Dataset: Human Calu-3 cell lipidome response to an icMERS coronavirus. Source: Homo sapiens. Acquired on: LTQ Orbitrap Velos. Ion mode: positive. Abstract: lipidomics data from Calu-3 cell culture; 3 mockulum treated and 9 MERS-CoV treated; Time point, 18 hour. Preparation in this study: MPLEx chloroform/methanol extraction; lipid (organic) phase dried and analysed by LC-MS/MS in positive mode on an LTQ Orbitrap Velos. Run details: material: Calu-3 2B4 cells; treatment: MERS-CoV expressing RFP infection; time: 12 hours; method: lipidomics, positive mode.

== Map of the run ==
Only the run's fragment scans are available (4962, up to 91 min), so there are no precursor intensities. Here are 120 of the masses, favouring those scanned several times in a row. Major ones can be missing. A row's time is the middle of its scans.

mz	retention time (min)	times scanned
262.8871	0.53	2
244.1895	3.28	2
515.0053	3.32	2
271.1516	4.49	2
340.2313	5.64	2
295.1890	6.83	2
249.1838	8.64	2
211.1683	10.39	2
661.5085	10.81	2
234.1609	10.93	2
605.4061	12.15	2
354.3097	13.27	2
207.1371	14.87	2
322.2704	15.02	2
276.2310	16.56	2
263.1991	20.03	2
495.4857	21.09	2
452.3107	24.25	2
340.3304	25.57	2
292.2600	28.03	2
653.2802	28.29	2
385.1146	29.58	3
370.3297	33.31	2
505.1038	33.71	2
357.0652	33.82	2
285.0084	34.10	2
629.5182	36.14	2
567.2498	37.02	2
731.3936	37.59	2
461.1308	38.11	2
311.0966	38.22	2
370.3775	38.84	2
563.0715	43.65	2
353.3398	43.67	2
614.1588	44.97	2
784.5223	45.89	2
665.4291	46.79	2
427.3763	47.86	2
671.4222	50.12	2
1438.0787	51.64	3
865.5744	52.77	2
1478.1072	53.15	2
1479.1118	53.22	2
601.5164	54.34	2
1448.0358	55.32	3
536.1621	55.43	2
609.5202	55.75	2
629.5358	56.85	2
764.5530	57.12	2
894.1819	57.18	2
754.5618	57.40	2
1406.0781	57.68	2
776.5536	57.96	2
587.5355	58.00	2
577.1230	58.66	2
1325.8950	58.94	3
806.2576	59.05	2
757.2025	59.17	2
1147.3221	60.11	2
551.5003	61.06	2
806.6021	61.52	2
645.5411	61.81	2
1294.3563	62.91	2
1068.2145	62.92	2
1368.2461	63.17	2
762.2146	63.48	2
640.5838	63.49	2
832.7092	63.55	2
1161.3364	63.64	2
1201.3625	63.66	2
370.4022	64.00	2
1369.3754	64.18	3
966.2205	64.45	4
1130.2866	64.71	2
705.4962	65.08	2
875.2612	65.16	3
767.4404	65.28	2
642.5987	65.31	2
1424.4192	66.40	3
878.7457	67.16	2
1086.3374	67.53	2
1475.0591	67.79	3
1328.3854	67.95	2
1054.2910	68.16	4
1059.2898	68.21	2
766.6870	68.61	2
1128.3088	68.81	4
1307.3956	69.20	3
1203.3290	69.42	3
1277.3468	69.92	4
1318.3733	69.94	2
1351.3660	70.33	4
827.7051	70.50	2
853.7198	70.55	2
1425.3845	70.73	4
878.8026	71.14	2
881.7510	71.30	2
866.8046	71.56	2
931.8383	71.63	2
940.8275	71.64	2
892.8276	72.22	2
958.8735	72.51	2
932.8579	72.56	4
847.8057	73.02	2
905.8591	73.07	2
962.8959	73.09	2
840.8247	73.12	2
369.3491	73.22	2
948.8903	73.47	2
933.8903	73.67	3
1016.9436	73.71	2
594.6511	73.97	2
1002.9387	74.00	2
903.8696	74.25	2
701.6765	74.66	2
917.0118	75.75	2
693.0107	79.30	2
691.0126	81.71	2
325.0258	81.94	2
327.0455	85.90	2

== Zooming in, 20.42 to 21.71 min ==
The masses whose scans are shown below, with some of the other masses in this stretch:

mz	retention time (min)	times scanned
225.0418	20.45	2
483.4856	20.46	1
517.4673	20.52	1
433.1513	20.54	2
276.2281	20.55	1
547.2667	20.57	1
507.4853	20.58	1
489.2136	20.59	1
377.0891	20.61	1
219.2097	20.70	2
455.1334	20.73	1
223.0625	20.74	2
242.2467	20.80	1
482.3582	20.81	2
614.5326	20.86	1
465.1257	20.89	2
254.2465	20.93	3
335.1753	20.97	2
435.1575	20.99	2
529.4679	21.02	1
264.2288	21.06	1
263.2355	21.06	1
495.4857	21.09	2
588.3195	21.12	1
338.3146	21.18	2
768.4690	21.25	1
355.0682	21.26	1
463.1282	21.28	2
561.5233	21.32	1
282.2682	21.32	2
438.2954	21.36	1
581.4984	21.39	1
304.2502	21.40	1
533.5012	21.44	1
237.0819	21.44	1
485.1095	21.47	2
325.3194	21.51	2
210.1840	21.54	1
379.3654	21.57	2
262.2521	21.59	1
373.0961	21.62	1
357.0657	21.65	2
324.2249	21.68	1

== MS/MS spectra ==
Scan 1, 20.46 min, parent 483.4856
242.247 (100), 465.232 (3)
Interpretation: Ion formula probably C30H63N2O2+. Confidence 0.73.
Peak formulas, by exact mass: 242.247 = C15H32NO+

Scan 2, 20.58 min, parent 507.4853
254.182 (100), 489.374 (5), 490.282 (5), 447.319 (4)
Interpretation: Ion formula probably C32H63N2O2+. This scan alone may not settle the call.

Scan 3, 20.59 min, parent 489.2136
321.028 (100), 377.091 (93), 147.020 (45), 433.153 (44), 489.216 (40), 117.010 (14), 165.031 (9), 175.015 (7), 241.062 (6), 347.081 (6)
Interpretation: Mass differences fit C4H8 to 433.153. Tentative formulas, best first: C23H39O7P2+, score 0.35; C28H35NaO4P+, score 0.10.

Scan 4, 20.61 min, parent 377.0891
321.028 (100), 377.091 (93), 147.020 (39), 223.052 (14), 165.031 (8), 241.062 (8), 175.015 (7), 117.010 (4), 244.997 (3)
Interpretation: Reads as metal adduct ion. Confidence 0.66.

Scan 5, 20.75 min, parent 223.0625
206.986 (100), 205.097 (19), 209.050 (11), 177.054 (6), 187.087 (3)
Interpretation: Reads as siloxane background ion. This scan alone may not settle the call. Confidence 0.93.

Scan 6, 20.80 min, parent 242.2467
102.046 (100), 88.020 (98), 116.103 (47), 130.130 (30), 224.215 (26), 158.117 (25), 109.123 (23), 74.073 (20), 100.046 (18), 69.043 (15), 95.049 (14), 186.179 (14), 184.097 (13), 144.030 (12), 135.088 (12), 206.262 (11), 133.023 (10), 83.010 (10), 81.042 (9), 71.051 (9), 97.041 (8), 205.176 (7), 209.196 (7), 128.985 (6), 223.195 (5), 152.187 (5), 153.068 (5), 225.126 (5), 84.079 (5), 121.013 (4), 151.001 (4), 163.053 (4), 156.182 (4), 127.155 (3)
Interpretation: Ion formula probably C15H32NO+. Much of the strong signal is not assigned to this ion.

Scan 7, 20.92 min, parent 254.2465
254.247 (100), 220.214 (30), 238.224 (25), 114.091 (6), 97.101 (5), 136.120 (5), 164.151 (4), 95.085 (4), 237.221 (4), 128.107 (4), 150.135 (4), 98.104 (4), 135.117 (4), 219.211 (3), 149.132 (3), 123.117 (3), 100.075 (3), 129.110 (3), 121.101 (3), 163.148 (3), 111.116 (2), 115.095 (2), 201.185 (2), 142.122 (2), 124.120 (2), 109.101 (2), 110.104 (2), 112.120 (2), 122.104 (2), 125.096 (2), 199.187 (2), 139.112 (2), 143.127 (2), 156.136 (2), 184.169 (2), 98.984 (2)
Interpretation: Ion formula probably C16H32NO+. This ion alone may not settle the call.

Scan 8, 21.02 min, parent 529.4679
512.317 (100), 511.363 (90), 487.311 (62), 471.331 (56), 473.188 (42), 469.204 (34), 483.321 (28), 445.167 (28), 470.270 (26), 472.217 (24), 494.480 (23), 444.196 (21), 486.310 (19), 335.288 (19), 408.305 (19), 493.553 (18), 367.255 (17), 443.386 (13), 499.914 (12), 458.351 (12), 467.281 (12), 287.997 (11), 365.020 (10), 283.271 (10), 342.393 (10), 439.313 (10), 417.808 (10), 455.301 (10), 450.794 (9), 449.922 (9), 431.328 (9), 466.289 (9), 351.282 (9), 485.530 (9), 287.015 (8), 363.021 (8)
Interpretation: Composition C32H62N2NaO2+; not identified further. This ion alone may not settle the call. Much of the strong signal is not assigned to this ion.

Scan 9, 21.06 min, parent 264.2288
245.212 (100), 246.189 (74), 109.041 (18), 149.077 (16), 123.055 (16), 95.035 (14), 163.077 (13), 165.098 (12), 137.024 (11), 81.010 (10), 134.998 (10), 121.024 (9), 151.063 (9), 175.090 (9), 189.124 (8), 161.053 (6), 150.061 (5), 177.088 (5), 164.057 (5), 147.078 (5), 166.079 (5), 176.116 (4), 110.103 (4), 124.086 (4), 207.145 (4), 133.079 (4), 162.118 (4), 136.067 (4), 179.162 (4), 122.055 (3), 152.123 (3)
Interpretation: Unknown.

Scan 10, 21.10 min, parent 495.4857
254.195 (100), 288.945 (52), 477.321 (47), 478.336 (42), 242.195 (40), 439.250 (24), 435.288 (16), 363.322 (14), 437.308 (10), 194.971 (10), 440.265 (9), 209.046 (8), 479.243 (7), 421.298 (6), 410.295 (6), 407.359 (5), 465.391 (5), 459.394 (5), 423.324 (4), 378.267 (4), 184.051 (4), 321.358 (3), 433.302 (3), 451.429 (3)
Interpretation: Ion formula probably C31H63N2O2+. This scan alone may not settle the call. Much of the strong signal is not assigned to this ion.

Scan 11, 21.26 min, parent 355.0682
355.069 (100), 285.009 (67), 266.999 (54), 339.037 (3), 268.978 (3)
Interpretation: Reads as siloxane background ion. Confidence 0.95.

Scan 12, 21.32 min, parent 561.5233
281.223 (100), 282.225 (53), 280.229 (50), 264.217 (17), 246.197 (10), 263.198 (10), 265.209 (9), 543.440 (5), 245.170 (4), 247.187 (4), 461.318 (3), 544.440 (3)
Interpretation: Ion formula probably C36H67N2O2+. What was isolated is the M+2 isotope of that ion.

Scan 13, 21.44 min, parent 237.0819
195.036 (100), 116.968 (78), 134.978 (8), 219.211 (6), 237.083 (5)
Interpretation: Reads as inorganic or metal-containing ion. Confidence 0.93.

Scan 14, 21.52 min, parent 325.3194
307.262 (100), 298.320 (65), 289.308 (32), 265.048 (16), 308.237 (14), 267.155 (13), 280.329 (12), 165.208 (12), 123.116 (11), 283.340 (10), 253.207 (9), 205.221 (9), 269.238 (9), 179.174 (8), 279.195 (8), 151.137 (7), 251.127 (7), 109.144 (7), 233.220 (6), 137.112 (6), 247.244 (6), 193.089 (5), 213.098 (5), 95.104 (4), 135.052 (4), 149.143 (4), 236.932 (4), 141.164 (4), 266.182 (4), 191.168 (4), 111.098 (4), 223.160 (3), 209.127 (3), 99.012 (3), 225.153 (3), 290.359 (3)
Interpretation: Ion formula probably C20H41N2O+. This scan alone may not settle the call. Much of the strong signal is not assigned to this ion.

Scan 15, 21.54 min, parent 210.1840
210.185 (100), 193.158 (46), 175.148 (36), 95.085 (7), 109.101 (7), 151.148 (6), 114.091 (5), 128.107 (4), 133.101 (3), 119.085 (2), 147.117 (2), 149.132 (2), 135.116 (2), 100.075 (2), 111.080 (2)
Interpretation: A weak lead: FA 13:2 amide, C13H23NO, [M+H]+. Confidence 0.68.
Peak formulas, by exact mass: 95.085 = C7H11+; 109.101 = C8H13+; 114.091 = C6H12NO+ loss of C7H12; 128.107 = C7H14NO+ loss of C6H10; 133.101 = C10H13+; 135.116 = C10H15+ loss of C3H9NO; 147.117 = C11H15+; 149.132 = C11H17+ loss of C2H7NO; 151.148 = C11H19+ loss of C2H5NO; 175.148 = C13H19+ loss of H2O + NH3; 193.158 = C13H21O+ loss of NH3; 210.185 = C13H24NO+ precursor

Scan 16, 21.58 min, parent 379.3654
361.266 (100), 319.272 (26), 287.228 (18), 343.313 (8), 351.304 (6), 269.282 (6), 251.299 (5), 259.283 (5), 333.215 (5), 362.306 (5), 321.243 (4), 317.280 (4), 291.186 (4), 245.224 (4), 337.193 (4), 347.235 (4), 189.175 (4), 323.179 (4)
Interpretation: Ion formula probably C24H47N2O+. This scan alone may not settle the call. Much of the strong signal is not assigned to this ion.

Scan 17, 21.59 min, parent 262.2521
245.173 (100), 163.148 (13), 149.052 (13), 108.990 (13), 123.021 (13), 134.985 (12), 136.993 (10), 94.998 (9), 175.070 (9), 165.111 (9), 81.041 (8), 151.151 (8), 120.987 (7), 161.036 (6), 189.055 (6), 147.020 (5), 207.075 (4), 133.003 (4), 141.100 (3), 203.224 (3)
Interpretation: Ion formula probably C18H32N+. This scan alone may not settle the call. Much of the strong signal is not assigned to this ion.

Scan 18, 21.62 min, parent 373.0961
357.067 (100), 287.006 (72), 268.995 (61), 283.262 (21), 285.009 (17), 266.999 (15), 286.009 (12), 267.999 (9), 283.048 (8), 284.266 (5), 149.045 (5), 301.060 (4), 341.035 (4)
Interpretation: Tentative formulas, best first: C13H17N4O9+, score 0.09.

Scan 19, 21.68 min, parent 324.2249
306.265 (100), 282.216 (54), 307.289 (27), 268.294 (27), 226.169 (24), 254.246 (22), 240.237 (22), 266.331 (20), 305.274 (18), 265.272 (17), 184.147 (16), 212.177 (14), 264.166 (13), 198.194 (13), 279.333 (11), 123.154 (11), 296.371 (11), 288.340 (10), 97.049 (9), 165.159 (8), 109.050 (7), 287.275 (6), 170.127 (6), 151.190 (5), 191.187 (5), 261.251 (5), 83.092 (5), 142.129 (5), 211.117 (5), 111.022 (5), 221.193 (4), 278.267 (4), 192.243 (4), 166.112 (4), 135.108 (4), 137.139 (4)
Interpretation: Mass differences fit C2H2O to 282.216. Small ions: 109.050 C4H5N4+.

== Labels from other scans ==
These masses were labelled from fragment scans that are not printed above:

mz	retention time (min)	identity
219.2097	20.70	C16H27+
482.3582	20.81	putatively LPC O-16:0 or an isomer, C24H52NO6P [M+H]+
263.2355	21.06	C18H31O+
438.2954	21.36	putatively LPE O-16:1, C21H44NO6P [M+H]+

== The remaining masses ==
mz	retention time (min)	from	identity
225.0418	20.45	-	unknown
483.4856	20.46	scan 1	tentatively C30H63N2O2+
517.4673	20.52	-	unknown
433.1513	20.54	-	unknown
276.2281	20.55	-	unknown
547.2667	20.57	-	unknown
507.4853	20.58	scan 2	tentatively C32H63N2O2+
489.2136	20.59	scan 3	unknown
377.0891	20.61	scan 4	probably a metal adduct ion
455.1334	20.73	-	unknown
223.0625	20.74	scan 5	probably a siloxane background ion
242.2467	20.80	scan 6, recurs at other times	tentatively C15H32NO+ (the spectrum may be mixed) (perhaps background, or a peak's tail)
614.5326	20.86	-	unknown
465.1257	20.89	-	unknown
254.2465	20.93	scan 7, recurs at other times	tentatively C16H32NO+ (perhaps background, or a peak's tail)
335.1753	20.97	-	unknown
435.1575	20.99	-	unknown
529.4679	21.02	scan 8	probably C32H62N2NaO2+ (the spectrum may be mixed)
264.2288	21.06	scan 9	unknown
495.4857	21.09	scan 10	tentatively C31H63N2O2+ (the spectrum may be mixed)
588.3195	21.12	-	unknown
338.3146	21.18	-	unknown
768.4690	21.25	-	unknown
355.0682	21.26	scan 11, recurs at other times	probably a siloxane background ion (perhaps background, or a peak's tail)
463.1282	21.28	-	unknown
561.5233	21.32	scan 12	perhaps an isotope peak of C36H67N2O2+
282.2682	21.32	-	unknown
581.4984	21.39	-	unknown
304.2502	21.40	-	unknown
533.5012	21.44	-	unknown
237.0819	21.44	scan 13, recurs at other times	probably an inorganic or metal-containing ion (perhaps background, or a peak's tail)
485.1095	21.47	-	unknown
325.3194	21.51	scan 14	tentatively C20H41N2O+ (the spectrum may be mixed)
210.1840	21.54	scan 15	tentatively FA 13:2 amide, C13H23NO [M+H]+
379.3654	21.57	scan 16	tentatively C24H47N2O+ (the spectrum may be mixed)
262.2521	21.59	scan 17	tentatively C18H32N+ (the spectrum may be mixed)
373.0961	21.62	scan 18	unknown
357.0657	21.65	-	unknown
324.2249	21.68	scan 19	unknown